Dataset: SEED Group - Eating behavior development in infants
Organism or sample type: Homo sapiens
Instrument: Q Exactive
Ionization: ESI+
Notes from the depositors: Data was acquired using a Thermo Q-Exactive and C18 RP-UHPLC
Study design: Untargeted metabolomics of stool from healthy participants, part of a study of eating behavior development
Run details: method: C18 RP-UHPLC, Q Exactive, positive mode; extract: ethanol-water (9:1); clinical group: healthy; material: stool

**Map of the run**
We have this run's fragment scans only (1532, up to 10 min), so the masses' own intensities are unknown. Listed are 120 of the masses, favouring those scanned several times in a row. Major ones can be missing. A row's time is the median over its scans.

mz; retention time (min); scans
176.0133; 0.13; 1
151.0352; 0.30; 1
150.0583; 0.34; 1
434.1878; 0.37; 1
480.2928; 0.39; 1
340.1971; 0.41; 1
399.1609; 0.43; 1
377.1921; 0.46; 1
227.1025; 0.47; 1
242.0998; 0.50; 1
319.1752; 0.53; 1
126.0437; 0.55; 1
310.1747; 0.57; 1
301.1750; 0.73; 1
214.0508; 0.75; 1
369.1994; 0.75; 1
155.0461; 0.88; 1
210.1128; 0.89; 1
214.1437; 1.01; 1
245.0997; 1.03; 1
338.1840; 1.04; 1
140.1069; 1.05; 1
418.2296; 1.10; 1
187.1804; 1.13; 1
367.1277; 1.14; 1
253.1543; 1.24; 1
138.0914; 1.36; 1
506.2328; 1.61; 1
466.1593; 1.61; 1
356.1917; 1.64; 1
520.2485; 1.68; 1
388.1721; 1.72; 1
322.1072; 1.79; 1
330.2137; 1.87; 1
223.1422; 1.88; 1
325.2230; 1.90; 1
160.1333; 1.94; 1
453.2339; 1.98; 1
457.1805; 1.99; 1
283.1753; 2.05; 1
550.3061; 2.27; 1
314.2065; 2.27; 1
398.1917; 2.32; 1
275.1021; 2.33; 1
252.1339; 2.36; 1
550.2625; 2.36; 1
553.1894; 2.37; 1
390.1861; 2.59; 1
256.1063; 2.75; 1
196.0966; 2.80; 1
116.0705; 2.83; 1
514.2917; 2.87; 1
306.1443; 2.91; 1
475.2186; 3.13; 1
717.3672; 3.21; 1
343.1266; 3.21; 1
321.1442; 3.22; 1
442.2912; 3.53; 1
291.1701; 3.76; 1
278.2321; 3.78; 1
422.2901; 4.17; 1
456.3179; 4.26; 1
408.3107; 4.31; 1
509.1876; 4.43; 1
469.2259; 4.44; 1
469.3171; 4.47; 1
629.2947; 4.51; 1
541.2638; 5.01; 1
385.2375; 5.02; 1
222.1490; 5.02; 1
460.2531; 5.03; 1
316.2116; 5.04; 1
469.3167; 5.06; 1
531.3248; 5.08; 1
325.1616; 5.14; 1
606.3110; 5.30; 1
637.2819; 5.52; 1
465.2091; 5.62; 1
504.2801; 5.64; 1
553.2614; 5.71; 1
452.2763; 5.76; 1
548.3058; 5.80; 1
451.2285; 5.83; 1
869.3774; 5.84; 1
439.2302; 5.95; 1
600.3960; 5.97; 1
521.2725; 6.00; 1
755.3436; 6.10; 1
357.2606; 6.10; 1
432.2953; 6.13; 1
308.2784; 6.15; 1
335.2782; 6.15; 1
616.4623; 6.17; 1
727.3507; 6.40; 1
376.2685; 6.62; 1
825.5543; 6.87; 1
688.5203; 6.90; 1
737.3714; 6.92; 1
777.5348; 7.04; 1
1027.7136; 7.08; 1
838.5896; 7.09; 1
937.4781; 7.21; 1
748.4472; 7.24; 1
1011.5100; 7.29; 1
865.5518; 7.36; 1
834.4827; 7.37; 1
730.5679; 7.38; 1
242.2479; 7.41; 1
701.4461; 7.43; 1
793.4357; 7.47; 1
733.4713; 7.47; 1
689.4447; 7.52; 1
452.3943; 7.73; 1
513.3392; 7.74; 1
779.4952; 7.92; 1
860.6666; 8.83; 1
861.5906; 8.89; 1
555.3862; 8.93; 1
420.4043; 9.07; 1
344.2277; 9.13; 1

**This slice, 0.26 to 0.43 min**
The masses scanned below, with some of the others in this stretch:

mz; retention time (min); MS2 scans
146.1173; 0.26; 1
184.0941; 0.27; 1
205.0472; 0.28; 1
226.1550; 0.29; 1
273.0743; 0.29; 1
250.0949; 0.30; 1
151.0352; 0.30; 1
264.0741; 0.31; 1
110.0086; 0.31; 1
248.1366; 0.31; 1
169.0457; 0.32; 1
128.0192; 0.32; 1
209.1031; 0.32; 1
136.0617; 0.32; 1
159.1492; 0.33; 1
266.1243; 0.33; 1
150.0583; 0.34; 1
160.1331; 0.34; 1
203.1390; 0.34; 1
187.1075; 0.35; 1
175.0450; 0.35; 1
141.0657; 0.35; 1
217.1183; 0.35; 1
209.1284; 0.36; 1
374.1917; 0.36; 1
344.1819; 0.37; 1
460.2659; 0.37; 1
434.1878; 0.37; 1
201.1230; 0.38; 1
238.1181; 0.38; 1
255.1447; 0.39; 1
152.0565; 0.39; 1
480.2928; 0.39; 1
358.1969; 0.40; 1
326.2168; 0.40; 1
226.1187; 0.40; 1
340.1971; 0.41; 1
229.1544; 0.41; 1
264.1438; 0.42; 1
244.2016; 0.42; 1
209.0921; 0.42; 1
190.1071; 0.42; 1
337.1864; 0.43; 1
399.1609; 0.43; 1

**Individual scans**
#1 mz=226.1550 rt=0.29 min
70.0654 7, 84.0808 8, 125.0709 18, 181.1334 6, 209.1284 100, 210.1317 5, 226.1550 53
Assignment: C11H20N3O2+; most likely C11H19N3O2 as [M+H]+. No structure assigned. Estimated probability 0.81. Class: Carboxylic acids and derivatives.
Annotated peaks:
  m/z 70.0654 C4H8N+ loss of C7H12N2O2
  m/z 84.0808 C5H10N+ loss of C6H10N2O2
  m/z 125.0709 C6H9N2O+ loss of C5H11NO
  m/z 181.1334 C10H17N2O+ loss of CH3NO
  m/z 209.1284 C11H17N2O2+ loss of NH3
  m/z 226.1550 C11H20N3O2+ precursor

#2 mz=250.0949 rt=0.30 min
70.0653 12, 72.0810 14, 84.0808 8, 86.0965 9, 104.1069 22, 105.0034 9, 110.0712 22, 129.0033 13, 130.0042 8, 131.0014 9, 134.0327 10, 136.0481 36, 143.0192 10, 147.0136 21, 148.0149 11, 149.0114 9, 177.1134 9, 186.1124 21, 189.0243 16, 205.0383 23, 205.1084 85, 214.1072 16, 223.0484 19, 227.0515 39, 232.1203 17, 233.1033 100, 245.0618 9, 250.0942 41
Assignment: Precursor loses C2H7N to 205.0383. Low-mass fragments fit 110.0712 C5H8N3+, 104.1069 C5H14NO+, 86.0965 C5H12N+, 84.0808 C5H10N+, 72.0810 C4H10N+, 70.0653 C4H8N+. Commonly read as 110.0712 (histidine immonium), 104.1069 (choline), though other structures fit. Formula: undetermined. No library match.

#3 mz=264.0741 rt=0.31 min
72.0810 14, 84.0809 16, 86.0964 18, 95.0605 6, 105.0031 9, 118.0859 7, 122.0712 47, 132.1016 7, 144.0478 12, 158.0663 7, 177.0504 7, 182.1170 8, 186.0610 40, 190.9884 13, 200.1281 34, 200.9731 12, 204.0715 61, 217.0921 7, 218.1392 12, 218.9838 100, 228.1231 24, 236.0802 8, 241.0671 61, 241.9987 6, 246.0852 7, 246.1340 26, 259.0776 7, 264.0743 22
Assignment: Low-mass fragments fit 122.0712 C6H8N3+, 118.0859 C5H12NO2+, 95.0605 C5H7N2+, 86.0964 C5H12N+, 84.0809 C5H10N+, 72.0810 C4H10N+. Commonly read as 86.0964 (leucine or isoleucine immonium), 84.0809 (lysine or pipecolate immonium), though other structures fit. Formula: undetermined. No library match.

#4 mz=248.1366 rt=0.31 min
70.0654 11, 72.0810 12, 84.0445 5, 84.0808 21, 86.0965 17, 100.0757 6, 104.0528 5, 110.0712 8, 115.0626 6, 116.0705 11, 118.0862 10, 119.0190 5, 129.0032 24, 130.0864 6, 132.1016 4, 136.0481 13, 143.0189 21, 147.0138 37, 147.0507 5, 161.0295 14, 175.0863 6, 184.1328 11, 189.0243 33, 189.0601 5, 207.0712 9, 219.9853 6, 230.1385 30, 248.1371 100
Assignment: Elutes with scan 1, and together they fit one molecule, C11H19N3O2, as [M+H]+ there and [M+Na]+ here. So this ion is probably C11H19N3NaO2+.

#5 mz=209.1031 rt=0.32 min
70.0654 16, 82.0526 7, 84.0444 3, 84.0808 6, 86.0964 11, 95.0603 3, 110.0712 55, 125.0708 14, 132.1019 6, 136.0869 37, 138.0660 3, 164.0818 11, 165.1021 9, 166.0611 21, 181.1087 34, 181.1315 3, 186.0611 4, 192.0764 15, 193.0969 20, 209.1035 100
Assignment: Composition C9H13N4O2+; not identified further. Estimated probability 1.00. Class: Carboxylic acids and derivatives.
Annotated peaks:
  m/z 70.0654 C4H8N+ loss of C5H5N3O2
  m/z 84.0444 C4H6NO+ loss of C5H7N3O
  m/z 84.0808 C5H10N+ loss of C4H3N3O2
  m/z 95.0603 C5H7N2+ loss of C4H6N2O2
  m/z 110.0712 C5H8N3+ loss of C4H5NO2
  m/z 125.0708 C6H9N2O+ loss of C3H4N2O
  m/z 136.0869 C7H10N3+ loss of C2H3NO2
  m/z 138.0660 C6H8N3O+ loss of C3H5NO
  m/z 164.0818 C8H10N3O+ loss of CH3NO
  m/z 166.0611 C7H8N3O2+ loss of C2H5N
  m/z 181.1087 C8H13N4O+ loss of CO
  m/z 192.0764 C9H10N3O2+ loss of NH3
  m/z 209.1035 C9H13N4O2+ precursor

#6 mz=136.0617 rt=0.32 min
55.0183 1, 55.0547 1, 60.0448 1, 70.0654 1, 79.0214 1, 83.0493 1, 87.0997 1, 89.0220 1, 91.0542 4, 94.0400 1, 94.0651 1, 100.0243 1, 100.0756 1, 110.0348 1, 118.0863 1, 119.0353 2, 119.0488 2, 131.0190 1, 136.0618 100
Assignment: Composition C5H6N5+; not identified further.

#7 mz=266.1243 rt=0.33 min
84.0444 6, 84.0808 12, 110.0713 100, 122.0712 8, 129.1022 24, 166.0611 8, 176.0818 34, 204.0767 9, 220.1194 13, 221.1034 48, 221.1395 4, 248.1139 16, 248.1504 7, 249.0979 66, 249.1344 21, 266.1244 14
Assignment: C11H16N5O3+; most likely C11H15N5O3 as [M+H]+. No structure assigned. Estimated probability 0.89. Class: Carboxylic acids and derivatives.
Annotated peaks:
  m/z 84.0444 C4H6NO+ loss of C7H10N4O2
  m/z 84.0808 C5H10N+ loss of C6H6N4O3
  m/z 110.0713 C5H8N3+ loss of C6H8N2O3
  m/z 122.0712 C6H8N3+ loss of C5H8N2O3
  m/z 129.1022 C6H13N2O+ loss of C5H3N3O2
  m/z 166.0611 C7H8N3O2+ loss of C4H8N2O
  m/z 176.0818 C9H10N3O+ loss of C2H6N2O2
  m/z 204.0767 C10H10N3O2+ loss of CH6N2O
  m/z 220.1194 C10H14N5O+ loss of CH2O2
  m/z 221.1034 C10H13N4O2+ loss of CH3NO
  m/z 248.1139 C11H14N5O2+ loss of H2O
  m/z 249.0979 C11H13N4O3+ loss of NH3
  m/z 266.1244 C11H16N5O3+ precursor
Structure candidates, most likely first:
  NC(=O)CCC1NC(=O)C(Cc2cnc[nH]2)NC1=O as [M+H]+ (in silico) 19%
  glutaminylhistidine, NC(=O)CCC(N)C(=O)NC(Cc1cnc[nH]1)C(=O)O as [M+H-H2O]+ 4%
  none of these 77%

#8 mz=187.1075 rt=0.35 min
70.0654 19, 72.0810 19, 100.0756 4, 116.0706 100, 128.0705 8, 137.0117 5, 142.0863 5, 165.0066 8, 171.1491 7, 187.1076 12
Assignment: C8H15N2O3+; most likely C8H14N2O3 as [M+H]+. No structure assigned. Estimated probability 0.95. Class: Carboxylic acids and derivatives.
Annotated peaks:
  m/z 70.0654 C4H8N+ loss of C4H7NO3
  m/z 72.0810 C4H10N+ loss of C4H5NO3
  m/z 100.0756 C5H10NO+ loss of C3H5NO2
  m/z 116.0706 C5H10NO2+ loss of C3H5NO
  m/z 128.0705 C6H10NO2+ loss of C2H5NO
  m/z 142.0863 C7H12NO2+ loss of CH3NO
  m/z 187.1076 C8H15N2O3+ precursor
Structure candidates for C8H14N2O3 [M+H]+, most likely first:
  Alanyl-proline, CC(N)C(=O)N1CCCC1C(=O)O 47%
  1-[2-(methylamino)acetyl]pyrrolidine-2-carboxylic acid, CNCC(=O)N1CCCC1C(=O)O 4%
  none of these 49%

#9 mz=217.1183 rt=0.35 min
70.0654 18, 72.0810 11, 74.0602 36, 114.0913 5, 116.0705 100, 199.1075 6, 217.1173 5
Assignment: Putatively H-thr-pro-oh (C9H16N2O4, [M+H]+): CC(O)C(N)C(=O)N1CCCC1C(=O)O. Class: Carboxylic acids and derivatives.
Annotated peaks:
  m/z 70.0654 C4H8N+ pyrrolinium (proline/pyrrolidine immonium)
  m/z 72.0810 C4H10N+ loss of C5H7NO4
  m/z 74.0602 C3H8NO+ loss of C6H9NO3
  m/z 114.0913 C6H12NO+ loss of C3H5NO3
  m/z 116.0705 C5H10NO2+ (piece *N1CCCC1C(=O)O)
  m/z 199.1075 C9H15N2O3+ loss of H2O
  m/z 217.1173 C9H17N2O4+ precursor

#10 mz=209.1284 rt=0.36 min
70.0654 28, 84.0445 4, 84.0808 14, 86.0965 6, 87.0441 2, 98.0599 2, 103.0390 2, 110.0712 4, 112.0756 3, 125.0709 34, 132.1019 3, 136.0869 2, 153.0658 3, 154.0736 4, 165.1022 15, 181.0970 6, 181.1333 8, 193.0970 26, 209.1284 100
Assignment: Appears at about the same time as scan 1, and together they fit one molecule, C11H19N3O2, as [M+H]+ there and [M+H-NH3]+ here. So this ion is probably C11H17N2O2+.
Annotated peaks:
  m/z 70.0654 C4H8N+ loss of C7H9NO2
  m/z 84.0445 C4H6NO+ loss of C7H11NO
  m/z 84.0808 C5H10N+ loss of C6H7NO2
  m/z 86.0965 C5H12N+ loss of C6H5NO2
  m/z 87.0441 C4H7O2+ loss of C7H10N2
  m/z 98.0599 C5H8NO+ loss of C6H9NO
  m/z 112.0756 C6H10NO+ loss of C5H7NO
  m/z 125.0709 C6H9N2O+ loss of C5H8O
  m/z 132.1019 C6H14NO2+ loss of C5H3N
  m/z 153.0658 C7H9N2O2+ loss of C4H8
  m/z 154.0736 C7H10N2O2+•
  m/z 165.1022 C9H13N2O+ loss of C2H4O
  m/z 181.0970 C9H13N2O2+ loss of C2H4
  m/z 181.1333 C10H17N2O+ loss of CO
  m/z 193.0970 C10H13N2O2+ loss of CH4
  m/z 209.1284 C11H17N2O2+ precursor

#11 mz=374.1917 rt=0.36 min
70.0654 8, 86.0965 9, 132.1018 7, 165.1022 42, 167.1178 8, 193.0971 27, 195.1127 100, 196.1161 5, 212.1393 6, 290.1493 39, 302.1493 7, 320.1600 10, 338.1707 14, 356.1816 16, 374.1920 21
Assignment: Best ion formula, uncertain: C16H28N3O7+. Estimated probability 0.82.
Annotated peaks:
  m/z 70.0654 C4H8N+
  m/z 86.0965 C5H12N+
  m/z 132.1018 C6H14NO2+
  m/z 165.1022 C9H13N2O+
  m/z 167.1178 C9H15N2O+
  m/z 193.0971 C10H13N2O2+ loss of C6H15NO5
  m/z 195.1127 C10H15N2O2+ loss of C6H13NO5
  m/z 212.1393 C10H18N3O2+ loss of C6H10O5
  m/z 290.1493 C15H20N3O3+
  m/z 302.1493 C16H20N3O3+
  m/z 320.1600 C16H22N3O4+ loss of 3 H2O
  m/z 338.1707 C16H24N3O5+ loss of 2 H2O
  m/z 356.1816 C16H26N3O6+ loss of H2O
  m/z 374.1920 C16H28N3O7+ precursor

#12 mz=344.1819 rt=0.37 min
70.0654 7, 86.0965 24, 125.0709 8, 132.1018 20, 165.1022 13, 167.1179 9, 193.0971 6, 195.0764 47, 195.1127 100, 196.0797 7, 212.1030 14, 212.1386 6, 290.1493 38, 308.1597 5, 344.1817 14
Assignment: Best ion formula, uncertain: C15H26N3O6+. Estimated probability 0.83.
Annotated peaks:
  m/z 70.0654 C4H8N+
  m/z 86.0965 C5H12N+
  m/z 125.0709 C6H9N2O+
  m/z 132.1018 C6H14NO2+
  m/z 165.1022 C9H13N2O+ loss of C6H13NO5
  m/z 167.1179 C9H15N2O+ loss of C6H11NO5
  m/z 193.0971 C10H13N2O2+ loss of C5H13NO4
  m/z 195.0764 C9H11N2O3+ loss of C6H15NO3
  m/z 195.1127 C10H15N2O2+ loss of C5H11NO4
  m/z 212.1030 C9H14N3O3+ loss of C6H12O3
  m/z 212.1386 C10H18N3O2+ loss of C5H8O4
  m/z 290.1493 C15H20N3O3+ loss of 3 H2O
  m/z 308.1597 C15H22N3O4+ loss of 2 H2O
  m/z 344.1817 C15H26N3O6+ precursor

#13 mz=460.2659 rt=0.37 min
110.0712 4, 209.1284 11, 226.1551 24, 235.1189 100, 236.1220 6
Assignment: Ranked ion formulas (unconfirmed): C22H42N3O3S2+ 0.10. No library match.

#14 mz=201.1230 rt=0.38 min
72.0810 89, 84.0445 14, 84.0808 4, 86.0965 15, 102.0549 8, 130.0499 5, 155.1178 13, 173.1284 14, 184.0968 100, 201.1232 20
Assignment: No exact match. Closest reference: Theanine, CCNC(=O)CCC(N)C(=O)O ([M+H]+ 175.1077), shifted by +26.0157 (+C2H2). Ion C9H17N2O3+, neutral C9H16N2O3. The scaffold is a hypothesis.
Annotated peaks:
  m/z 72.0810 C4H10N+ loss of C5H7NO3
  m/z 84.0445 C4H6NO+ loss of C5H11NO2
  m/z 84.0808 C5H10N+ loss of C4H7NO3
  m/z 130.0499 C5H8NO3+ loss of C4H9N
  m/z 155.1178 C8H15N2O+ loss of CH2O2
  m/z 184.0968 C9H14NO3+ loss of NH3
  m/z 201.1232 C9H17N2O3+ precursor

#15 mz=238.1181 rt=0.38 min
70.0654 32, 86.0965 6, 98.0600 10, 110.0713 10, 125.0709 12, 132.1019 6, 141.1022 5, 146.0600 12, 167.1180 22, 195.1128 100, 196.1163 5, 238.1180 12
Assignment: Composition C11H16N3O3+; not identified further. Estimated probability 0.91.
Annotated peaks:
  m/z 70.0654 C4H8N+ loss of C7H8N2O3
  m/z 86.0965 C5H12N+ loss of C6H4N2O3
  m/z 98.0600 C5H8NO+ loss of C6H8N2O2
  m/z 110.0713 C5H8N3+ loss of C6H8O3
  m/z 125.0709 C6H9N2O+ loss of C5H7NO2
  m/z 141.1022 C7H13N2O+ loss of C4H3NO2
  m/z 146.0600 C9H8NO+ loss of C2H8N2O2
  m/z 167.1180 C9H15N2O+ loss of C2HNO2
  m/z 195.1128 C10H15N2O2+ loss of HNCO
  m/z 238.1180 C11H16N3O3+ precursor

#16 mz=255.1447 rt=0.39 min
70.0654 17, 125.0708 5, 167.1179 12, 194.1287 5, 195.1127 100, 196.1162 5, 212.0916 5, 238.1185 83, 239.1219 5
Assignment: C11H19N4O3+; most likely C11H18N4O3 as [M+H]+. No structure assigned. Estimated probability 0.81.
Annotated peaks:
  m/z 70.0654 C4H8N+ loss of C7H11N3O3
  m/z 125.0708 C6H9N2O+ loss of C5H10N2O2
  m/z 167.1179 C9H15N2O+ loss of C2H4N2O2
  m/z 194.1287 C10H16N3O+ loss of CH3NO2
  m/z 195.1127 C10H15N2O2+ loss of CH4N2O
  m/z 238.1185 C11H16N3O3+ loss of NH3
Structure candidates for C11H18N4O3 [M+H]+, most likely first:
  NC(=O)NCCCC1NC(=O)C2CCCN2C1=O (in silico) 20%
  none of these 80%

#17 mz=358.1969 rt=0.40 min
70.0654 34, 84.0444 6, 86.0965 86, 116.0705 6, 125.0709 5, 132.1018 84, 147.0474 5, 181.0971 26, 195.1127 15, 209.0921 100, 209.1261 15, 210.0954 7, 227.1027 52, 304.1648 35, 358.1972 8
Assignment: C16H28N3O6+; most likely C16H27N3O6 as [M+H]+. No structure assigned. Estimated probability 0.94. Class: Carboxylic acids and derivatives.
Annotated peaks:
  m/z 70.0654 C4H8N+
  m/z 84.0444 C4H6NO+
  m/z 86.0965 C5H12N+
  m/z 116.0705 C5H10NO2+
  m/z 125.0709 C6H9N2O+
  m/z 132.1018 C6H14NO2+
  m/z 181.0971 C9H13N2O2+ loss of C7H15NO4
  m/z 195.1127 C10H15N2O2+ loss of C6H13NO4
  m/z 209.0921 C10H13N2O3+ loss of C6H15NO3
  m/z 227.1027 C10H15N2O4+ loss of C6H13NO2
  m/z 304.1648 C16H22N3O3+ loss of 3 H2O
  m/z 358.1972 C16H28N3O6+ precursor

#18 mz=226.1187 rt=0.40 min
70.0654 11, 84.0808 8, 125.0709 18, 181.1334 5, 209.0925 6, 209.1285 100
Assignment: Composition C10H16N3O3+; not identified further. A better scan would help confirm this. Some main peaks are unassigned, so the spectrum may be mixed.

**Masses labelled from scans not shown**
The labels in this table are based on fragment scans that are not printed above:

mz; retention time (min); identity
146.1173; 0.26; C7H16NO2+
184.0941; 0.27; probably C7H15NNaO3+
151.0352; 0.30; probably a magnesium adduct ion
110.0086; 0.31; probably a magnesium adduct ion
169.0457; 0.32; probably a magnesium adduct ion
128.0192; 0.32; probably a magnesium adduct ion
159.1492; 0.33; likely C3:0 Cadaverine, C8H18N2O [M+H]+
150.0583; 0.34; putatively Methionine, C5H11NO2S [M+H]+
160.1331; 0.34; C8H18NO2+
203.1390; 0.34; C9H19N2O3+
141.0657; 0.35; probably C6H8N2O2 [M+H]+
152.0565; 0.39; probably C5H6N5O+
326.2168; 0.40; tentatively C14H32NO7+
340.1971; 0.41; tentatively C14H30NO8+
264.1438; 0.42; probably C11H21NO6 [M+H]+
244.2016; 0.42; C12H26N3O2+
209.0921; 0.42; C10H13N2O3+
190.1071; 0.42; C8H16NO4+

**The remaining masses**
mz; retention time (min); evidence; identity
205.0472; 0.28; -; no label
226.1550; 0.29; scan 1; probably C11H19N3O2 [M+H]+
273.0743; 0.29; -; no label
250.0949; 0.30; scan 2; no label
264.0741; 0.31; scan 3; no label
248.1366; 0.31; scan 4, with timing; probably [M+Na]+ of the molecule that gives 226.1550 (C11H19N3O2)
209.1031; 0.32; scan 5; C9H13N4O2+
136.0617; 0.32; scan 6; probably C5H6N5+
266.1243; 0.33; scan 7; probably C11H15N5O3 [M+H]+
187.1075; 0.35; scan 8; probably C8H14N2O3 [M+H]+
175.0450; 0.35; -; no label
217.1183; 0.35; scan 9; putatively H-thr-pro-oh, C9H16N2O4 [M+H]+
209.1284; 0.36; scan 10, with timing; probably [M+H-NH3]+ of the molecule that gives 226.1550 (C11H19N3O2)
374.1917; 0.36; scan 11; tentatively C16H28N3O7+
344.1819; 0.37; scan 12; tentatively C15H26N3O6+
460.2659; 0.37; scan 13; no label
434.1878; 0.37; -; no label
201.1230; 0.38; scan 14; probably C9H16N2O3 [M+H]+
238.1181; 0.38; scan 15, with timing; probably [M+H-NH3]+ of the molecule that gives 255.1447 (C11H18N4O3)
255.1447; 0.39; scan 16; probably C11H18N4O3 [M+H]+
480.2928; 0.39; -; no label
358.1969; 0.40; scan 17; probably C16H27N3O6 [M+H]+
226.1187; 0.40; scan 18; probably C10H16N3O3+ (the spectrum may be mixed)
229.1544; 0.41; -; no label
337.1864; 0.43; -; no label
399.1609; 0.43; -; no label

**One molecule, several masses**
- At 0.29 min, 3 masses probably come from one molecule, C11H19N3O2: 226.1550 [M+H]+, 248.1366 [M+Na]+ and 209.1284 [M+H-NH3]+.
- At 0.39 min, 2 masses probably come from one molecule, C11H18N4O3: 255.1447 [M+H]+ and 238.1181 [M+H-NH3]+.